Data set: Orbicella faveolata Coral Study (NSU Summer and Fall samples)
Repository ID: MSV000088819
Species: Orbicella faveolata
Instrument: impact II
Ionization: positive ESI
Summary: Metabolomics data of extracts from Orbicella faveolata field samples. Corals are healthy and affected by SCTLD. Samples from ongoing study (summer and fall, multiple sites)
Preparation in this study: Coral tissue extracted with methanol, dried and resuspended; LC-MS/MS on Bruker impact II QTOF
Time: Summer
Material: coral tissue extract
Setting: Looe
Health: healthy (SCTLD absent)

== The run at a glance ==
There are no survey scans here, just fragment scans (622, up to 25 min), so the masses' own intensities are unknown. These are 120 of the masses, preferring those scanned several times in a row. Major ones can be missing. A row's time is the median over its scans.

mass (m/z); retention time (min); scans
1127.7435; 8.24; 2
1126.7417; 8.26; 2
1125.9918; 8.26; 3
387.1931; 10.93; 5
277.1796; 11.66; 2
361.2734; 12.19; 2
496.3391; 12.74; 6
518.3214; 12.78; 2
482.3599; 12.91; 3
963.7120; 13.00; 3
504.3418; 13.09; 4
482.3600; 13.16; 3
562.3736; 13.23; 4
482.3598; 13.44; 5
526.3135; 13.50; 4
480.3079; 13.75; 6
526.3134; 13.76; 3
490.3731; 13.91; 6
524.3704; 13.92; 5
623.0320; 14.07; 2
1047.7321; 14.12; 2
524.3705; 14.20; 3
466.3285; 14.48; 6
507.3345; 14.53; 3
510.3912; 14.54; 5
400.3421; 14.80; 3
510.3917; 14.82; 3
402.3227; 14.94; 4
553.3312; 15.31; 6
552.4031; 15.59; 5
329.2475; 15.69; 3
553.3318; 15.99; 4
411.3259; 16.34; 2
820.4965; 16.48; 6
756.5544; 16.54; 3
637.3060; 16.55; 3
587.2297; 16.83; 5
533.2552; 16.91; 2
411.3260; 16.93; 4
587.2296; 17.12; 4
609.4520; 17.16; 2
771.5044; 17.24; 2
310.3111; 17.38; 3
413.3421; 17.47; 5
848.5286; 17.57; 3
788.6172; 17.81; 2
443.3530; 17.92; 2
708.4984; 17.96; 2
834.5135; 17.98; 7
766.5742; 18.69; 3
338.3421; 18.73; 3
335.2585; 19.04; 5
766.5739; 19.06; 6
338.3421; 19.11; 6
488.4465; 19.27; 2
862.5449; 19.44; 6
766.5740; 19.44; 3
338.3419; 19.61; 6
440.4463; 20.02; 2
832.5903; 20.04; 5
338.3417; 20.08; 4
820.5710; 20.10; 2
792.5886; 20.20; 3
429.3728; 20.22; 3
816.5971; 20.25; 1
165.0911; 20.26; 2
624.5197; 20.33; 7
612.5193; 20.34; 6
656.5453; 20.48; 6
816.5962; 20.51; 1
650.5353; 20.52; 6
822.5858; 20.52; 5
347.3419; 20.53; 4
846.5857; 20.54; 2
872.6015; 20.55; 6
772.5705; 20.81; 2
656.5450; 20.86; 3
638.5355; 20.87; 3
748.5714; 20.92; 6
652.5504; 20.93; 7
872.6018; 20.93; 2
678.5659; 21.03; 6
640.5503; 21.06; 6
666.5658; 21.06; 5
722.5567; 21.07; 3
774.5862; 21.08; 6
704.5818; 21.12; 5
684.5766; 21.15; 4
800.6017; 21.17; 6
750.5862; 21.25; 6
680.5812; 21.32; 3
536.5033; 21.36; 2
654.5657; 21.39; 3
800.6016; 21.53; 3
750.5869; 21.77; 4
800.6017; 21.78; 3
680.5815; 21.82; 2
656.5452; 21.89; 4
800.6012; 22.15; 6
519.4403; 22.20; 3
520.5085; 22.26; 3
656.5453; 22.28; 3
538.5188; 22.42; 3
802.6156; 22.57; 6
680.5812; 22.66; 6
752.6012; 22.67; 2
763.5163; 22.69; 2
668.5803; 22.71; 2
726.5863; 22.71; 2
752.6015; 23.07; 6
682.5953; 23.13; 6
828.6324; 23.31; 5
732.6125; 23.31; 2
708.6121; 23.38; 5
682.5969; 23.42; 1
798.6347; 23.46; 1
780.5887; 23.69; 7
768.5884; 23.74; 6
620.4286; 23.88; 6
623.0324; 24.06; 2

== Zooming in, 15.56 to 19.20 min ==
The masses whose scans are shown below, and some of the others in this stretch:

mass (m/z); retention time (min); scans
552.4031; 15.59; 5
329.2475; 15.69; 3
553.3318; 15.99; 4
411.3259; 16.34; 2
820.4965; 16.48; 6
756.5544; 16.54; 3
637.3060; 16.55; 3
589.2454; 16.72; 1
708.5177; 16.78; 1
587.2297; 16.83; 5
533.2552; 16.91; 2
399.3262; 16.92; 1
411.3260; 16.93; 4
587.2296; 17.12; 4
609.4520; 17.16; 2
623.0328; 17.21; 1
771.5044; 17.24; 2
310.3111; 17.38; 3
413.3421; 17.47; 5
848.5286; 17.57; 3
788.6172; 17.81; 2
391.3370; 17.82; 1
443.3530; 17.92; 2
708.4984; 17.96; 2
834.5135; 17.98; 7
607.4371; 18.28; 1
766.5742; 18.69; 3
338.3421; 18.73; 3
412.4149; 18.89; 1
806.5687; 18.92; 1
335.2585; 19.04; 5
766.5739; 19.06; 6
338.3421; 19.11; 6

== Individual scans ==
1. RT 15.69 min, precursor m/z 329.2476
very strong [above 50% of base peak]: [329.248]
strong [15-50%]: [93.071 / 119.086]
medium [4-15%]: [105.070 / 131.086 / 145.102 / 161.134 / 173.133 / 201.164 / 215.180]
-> Composition C22H33O2+; not identified further.
Annotated peaks:
m/z 329.248 C22H33O2+ (precursor)
m/z 215.180 C16H23+
m/z 201.164 C15H21+
m/z 173.133 C13H17+
m/z 145.102 C11H13+
m/z 131.086 C10H11+
m/z 119.086 C9H11+
m/z 105.070 C8H9+
m/z 93.071 C7H9+

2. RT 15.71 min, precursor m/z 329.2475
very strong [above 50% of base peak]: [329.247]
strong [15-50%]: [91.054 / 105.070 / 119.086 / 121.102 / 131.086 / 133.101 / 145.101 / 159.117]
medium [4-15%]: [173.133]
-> Composition C22H33O2+; not identified further.
Annotated peaks:
m/z 329.247 C22H33O2+ (precursor)
m/z 173.133 C13H17+
m/z 159.117 C12H15+
m/z 145.101 C11H13+
m/z 133.101 C10H13+
m/z 131.086 C10H11+
m/z 121.102 C9H13+
m/z 119.086 C9H11+
m/z 105.070 C8H9+
m/z 91.054 C7H7+

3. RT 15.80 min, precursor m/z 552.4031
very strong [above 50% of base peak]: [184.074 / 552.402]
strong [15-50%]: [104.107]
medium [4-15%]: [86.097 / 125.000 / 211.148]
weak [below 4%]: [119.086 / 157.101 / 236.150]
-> [M+H]+ of LPC 20:0, C28H58NO7P (rule-based lipid annotation).
Annotated peaks:
m/z 552.402 C28H59NO7P+ (precursor)
m/z 211.148 C16H19+
m/z 184.074 C5H15NO4P+
m/z 125.000 C2H6O4P+
m/z 104.107 C5H14NO+
m/z 86.097 C5H12N+

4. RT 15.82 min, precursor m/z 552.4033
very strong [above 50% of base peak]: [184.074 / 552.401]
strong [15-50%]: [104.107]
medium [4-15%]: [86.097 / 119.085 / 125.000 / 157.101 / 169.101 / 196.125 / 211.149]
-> Lipid: LPC 20:0 (C28H58NO7P, [M+H]+). Branching and the place of the chain on the backbone are not determined.
Annotated peaks:
m/z 552.401 C28H59NO7P+ (precursor)
m/z 211.149 C16H19+
m/z 184.074 C5H15NO4P+
m/z 169.101 C13H13+
m/z 157.101 C12H13+
m/z 125.000 C2H6O4P+
m/z 119.085 C9H11+
m/z 104.107 C5H14NO+
m/z 86.097 C5H12N+

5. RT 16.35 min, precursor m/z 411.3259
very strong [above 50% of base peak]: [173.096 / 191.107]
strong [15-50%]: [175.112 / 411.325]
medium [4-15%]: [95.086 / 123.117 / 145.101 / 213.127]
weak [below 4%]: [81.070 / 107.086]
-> Composition C28H43O2+; not identified further. Class: Steroids and steroid derivatives.
Annotated peaks:
m/z 411.325 C28H43O2+ (precursor)
m/z 213.127 C15H17O+
m/z 191.107 C12H15O2+
m/z 175.112 C12H15O+
m/z 173.096 C12H13O+
m/z 145.101 C11H13+
m/z 123.117 C9H15+
m/z 95.086 C7H11+

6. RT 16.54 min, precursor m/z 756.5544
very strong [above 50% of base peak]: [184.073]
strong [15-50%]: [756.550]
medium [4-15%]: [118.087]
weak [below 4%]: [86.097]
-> C42H79NO8P+; most likely C42H78NO8P as [M+H]+. No structure assigned.
Annotated peaks:
m/z 756.550 C42H79NO8P+ (precursor)
m/z 184.073 C5H15NO4P+
m/z 118.087 C5H12NO2+

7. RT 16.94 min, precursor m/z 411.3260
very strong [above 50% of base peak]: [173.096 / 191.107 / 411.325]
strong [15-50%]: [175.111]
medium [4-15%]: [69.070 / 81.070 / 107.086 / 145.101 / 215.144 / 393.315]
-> Composition C28H43O2+; not identified further. Class: Steroids and steroid derivatives.
Annotated peaks:
m/z 411.325 C28H43O2+ (precursor)
m/z 393.315 C28H41O+ (H2O lost)
m/z 215.144 C15H19O+
m/z 191.107 C12H15O2+
m/z 175.111 C12H15O+
m/z 173.096 C12H13O+
m/z 145.101 C11H13+
m/z 107.086 C8H11+
m/z 81.070 C6H9+
m/z 69.070 C5H9+

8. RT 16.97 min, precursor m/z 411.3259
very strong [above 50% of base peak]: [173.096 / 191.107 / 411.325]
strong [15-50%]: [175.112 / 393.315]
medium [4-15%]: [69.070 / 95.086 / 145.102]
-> Composition C28H43O2+; not identified further. Class: Steroids and steroid derivatives.
Annotated peaks:
m/z 411.325 C28H43O2+ (precursor)
m/z 393.315 C28H41O+ (H2O lost)
m/z 191.107 C12H15O2+
m/z 175.112 C12H15O+
m/z 173.096 C12H13O+
m/z 145.102 C11H13+
m/z 95.086 C7H11+
m/z 69.070 C5H9+

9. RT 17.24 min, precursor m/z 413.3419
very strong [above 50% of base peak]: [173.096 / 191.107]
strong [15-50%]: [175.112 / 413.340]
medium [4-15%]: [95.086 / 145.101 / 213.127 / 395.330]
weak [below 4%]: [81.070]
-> C28H45O2+; most likely C28H44O2 as [M+H]+. No structure assigned. Class: Steroids and steroid derivatives.
Possible structures for C28H44O2 [M+H]+ (probability):
CC(C)C(C)CCC(C)C1CCC2C3=C(CCC21C)C1(C)CCC(O)CC1=CC3=O (in silico), p=0.20
something else, p=0.80
Annotated peaks:
m/z 413.340 C28H45O2+ (precursor)
m/z 395.330 C28H43O+ (H2O lost)
m/z 213.127 C15H17O+
m/z 191.107 C12H15O2+
m/z 175.112 C12H15O+
m/z 173.096 C12H13O+
m/z 145.101 C11H13+
m/z 95.086 C7H11+

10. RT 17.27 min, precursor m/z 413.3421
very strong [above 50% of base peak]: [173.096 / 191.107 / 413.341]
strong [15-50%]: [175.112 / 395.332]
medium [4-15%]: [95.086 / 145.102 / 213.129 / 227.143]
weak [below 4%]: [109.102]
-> C28H45O2+; most likely C28H44O2 as [M+H]+. No structure assigned. Class: Steroids and steroid derivatives.
Possible structures for C28H44O2 [M+H]+ (probability):
CC(C)C(C)CCC(C)C1CCC2C3=C(CCC21C)C1(C)CCC(O)CC1=CC3=O (in silico), p=0.20
something else, p=0.80
Annotated peaks:
m/z 413.341 C28H45O2+ (precursor)
m/z 395.332 C28H43O+ (H2O lost)
m/z 227.143 C16H19O+
m/z 213.129 C15H17O+
m/z 191.107 C12H15O2+
m/z 175.112 C12H15O+
m/z 173.096 C12H13O+
m/z 145.102 C11H13+
m/z 95.086 C7H11+

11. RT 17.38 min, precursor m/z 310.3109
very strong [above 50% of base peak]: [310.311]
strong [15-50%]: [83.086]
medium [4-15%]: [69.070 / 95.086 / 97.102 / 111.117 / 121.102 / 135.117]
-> Composition C20H40NO+; not identified further.
Annotated peaks:
m/z 310.311 C20H40NO+ (precursor)
m/z 135.117 C10H15+
m/z 121.102 C9H13+
m/z 111.117 C8H15+
m/z 97.102 C7H13+
m/z 95.086 C7H11+
m/z 83.086 C6H11+
m/z 69.070 C5H9+

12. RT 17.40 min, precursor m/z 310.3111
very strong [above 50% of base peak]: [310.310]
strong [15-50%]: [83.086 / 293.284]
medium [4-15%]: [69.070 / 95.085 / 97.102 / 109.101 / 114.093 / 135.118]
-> Composition C20H40NO+; not identified further.
Annotated peaks:
m/z 310.310 C20H40NO+ (precursor)
m/z 293.284 C20H37O+ (NH3 lost)
m/z 109.101 C8H13+
m/z 97.102 C7H13+
m/z 95.085 C7H11+
m/z 83.086 C6H11+
m/z 69.070 C5H9+

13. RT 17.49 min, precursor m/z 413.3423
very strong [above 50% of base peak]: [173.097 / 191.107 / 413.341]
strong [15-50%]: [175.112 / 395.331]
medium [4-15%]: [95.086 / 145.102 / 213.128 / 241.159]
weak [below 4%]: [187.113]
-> Level 3: related to the [M+H-H2O]+ ion of Ergosterol peroxide, CC(C)C(C)C=CC(C)C1CCC2C1(C)CCC1C23C=CC2(CC(O)CCC12C)OO3, with +H2 (+2.0157 Da). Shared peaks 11, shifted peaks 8. That gives C28H45O2+. Probably two more hydrogens (a reduced form); the site is not known. The link is tentative.
Annotated peaks:
m/z 413.341 C28H45O2+ (precursor)
m/z 395.331 C28H43O+ (H2O lost)
m/z 241.159 C17H21O+
m/z 213.128 C15H17O+
m/z 191.107 C12H15O2+
m/z 187.113 C13H15O+
m/z 175.112 C12H15O+
m/z 173.097 C12H13O+
m/z 145.102 C11H13+
m/z 95.086 C7H11+

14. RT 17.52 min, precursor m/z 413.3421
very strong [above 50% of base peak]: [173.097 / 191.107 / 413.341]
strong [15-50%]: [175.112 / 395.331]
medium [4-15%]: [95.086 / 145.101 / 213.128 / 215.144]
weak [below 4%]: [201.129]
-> C28H45O2+; most likely C28H44O2 as [M+H]+. No structure assigned. Class: Steroids and steroid derivatives.
Possible structures for C28H44O2 [M+H]+ (probability):
CC(C)C(C)CCC(C)C1CCC2C3=C(CCC21C)C1(C)CCC(O)CC1=CC3=O (in silico), p=0.20
something else, p=0.80
Annotated peaks:
m/z 413.341 C28H45O2+ (precursor)
m/z 395.331 C28H43O+ (H2O lost)
m/z 215.144 C15H19O+
m/z 213.128 C15H17O+
m/z 191.107 C12H15O2+
m/z 175.112 C12H15O+
m/z 173.097 C12H13O+
m/z 145.101 C11H13+
m/z 95.086 C7H11+

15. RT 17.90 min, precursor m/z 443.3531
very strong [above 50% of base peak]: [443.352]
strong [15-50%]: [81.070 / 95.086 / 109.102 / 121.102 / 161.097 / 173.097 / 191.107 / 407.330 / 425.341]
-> Best ion formula, uncertain: C29H47O3+.
Possible structures for C29H46O3 [M+H]+ (probability):
C=C1C(=CC=C2CCCC3(C)C2CCC3C(C)C=CCCCC(C)(C)O)CC(O)CC1O, p=0.13
C=CC1CC(=CC=C2CC(O)CC(O)C2=C)C2CCC(C(C)CCCC(C)(C)O)C2(C)C1, p=0.04
something else, p=0.83
Annotated peaks:
m/z 443.352 C29H47O3+ (precursor)
m/z 425.341 C29H45O2+ (H2O lost)
m/z 407.330 C29H43O+ (2 H2O lost)
m/z 191.107 C12H15O2+
m/z 173.097 C12H13O+
m/z 161.097 C11H13O+
m/z 121.102 C9H13+
m/z 109.102 C8H13+
m/z 95.086 C7H11+
m/z 81.070 C6H9+

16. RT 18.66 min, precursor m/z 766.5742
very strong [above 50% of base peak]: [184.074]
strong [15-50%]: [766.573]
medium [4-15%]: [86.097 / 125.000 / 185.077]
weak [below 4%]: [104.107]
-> Level 3: PC O-36:5 | C44H80NO7P | [M+H]+.
Annotated peaks:
m/z 766.573 C44H81NO7P+ (precursor)
m/z 184.074 C5H15NO4P+
m/z 125.000 C2H6O4P+
m/z 86.097 C5H12N+

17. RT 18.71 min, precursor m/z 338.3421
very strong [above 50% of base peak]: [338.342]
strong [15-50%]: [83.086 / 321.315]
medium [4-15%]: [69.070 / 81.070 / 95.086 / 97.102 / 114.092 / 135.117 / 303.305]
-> Tentative: FA 22:1 amide (C22H43NO, [M+H]+).
Annotated peaks:
m/z 338.342 C22H44NO+ (precursor)
m/z 321.315 C22H41O+ (NH3 lost)
m/z 303.305 C22H39+ (H2O + NH3 lost)
m/z 135.117 C10H15+
m/z 114.092 C6H12NO+
m/z 97.102 C7H13+
m/z 95.086 C7H11+
m/z 83.086 C6H11+
m/z 81.070 C6H9+
m/z 69.070 C5H9+

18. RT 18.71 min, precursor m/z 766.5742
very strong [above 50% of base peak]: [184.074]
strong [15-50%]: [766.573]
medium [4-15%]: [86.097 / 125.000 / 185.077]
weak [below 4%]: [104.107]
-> [M+H]+ of PC O-36:5, C44H80NO7P (rule-based lipid annotation). Sum composition; the individual chains are not resolved.
Annotated peaks:
m/z 766.573 C44H81NO7P+ (precursor)
m/z 184.074 C5H15NO4P+
m/z 125.000 C2H6O4P+
m/z 86.097 C5H12N+

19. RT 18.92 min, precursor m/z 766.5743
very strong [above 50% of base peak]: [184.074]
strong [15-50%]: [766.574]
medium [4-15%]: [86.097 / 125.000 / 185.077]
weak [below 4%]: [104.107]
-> [M+H]+ of PC O-36:5, C44H80NO7P (rule-based lipid annotation). Only the total of carbons and double bonds is known.
Annotated peaks:
m/z 766.574 C44H81NO7P+ (precursor)
m/z 184.074 C5H15NO4P+
m/z 125.000 C2H6O4P+
m/z 86.097 C5H12N+

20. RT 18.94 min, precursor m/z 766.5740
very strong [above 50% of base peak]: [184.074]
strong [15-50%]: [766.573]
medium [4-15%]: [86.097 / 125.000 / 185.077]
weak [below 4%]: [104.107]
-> ether phosphatidylcholine; PC O-36:5; C44H80NO7P; [M+H]+.
Annotated peaks:
m/z 766.573 C44H81NO7P+ (precursor)
m/z 184.074 C5H15NO4P+
m/z 125.000 C2H6O4P+
m/z 86.097 C5H12N+

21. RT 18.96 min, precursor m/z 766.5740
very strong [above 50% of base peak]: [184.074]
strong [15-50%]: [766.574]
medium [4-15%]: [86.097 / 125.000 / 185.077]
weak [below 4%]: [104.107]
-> Level 3: PC O-36:5 | C44H80NO7P | [M+H]+.
Annotated peaks:
m/z 766.574 C44H81NO7P+ (precursor)
m/z 184.074 C5H15NO4P+
m/z 125.000 C2H6O4P+
m/z 86.097 C5H12N+

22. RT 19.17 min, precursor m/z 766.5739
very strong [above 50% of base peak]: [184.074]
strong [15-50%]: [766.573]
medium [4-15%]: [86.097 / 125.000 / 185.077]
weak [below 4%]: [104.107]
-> [M+H]+ of PC O-36:5, C44H80NO7P (rule-based lipid annotation). Sum composition; the individual chains are not resolved.
Annotated peaks:
m/z 766.573 C44H81NO7P+ (precursor)
m/z 184.074 C5H15NO4P+
m/z 125.000 C2H6O4P+
m/z 86.097 C5H12N+

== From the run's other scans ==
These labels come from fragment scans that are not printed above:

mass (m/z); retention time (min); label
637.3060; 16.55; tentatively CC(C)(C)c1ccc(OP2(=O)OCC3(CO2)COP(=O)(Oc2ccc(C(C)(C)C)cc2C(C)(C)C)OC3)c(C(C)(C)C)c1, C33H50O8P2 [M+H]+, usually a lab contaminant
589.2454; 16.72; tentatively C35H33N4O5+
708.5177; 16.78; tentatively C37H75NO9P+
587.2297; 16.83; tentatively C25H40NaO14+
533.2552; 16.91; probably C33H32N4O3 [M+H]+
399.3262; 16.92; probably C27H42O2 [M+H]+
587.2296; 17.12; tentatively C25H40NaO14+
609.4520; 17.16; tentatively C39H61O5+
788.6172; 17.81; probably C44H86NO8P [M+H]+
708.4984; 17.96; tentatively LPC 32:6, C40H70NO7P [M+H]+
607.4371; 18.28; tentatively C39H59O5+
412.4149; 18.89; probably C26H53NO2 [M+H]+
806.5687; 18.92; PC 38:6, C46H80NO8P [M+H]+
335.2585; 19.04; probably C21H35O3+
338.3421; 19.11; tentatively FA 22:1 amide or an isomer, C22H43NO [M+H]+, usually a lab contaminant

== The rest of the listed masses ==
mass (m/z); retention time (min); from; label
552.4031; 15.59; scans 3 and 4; LPC 20:0, C28H58NO7P [M+H]+
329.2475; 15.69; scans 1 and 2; C22H33O2+
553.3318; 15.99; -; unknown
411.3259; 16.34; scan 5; C28H43O2+
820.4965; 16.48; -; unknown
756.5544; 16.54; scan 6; probably C42H78NO8P [M+H]+
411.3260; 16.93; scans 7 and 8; C28H43O2+
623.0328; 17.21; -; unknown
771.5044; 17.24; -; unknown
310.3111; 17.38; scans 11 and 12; C20H40NO+
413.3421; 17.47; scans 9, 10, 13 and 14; probably C28H44O2 [M+H]+
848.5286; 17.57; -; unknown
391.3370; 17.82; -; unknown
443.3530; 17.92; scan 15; tentatively C29H47O3+
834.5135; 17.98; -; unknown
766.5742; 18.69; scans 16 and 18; PC O-36:5, C44H80NO7P [M+H]+
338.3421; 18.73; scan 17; tentatively FA 22:1 amide or an isomer, C22H43NO [M+H]+, usually a lab contaminant
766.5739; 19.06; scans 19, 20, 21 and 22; PC O-36:5, C44H80NO7P [M+H]+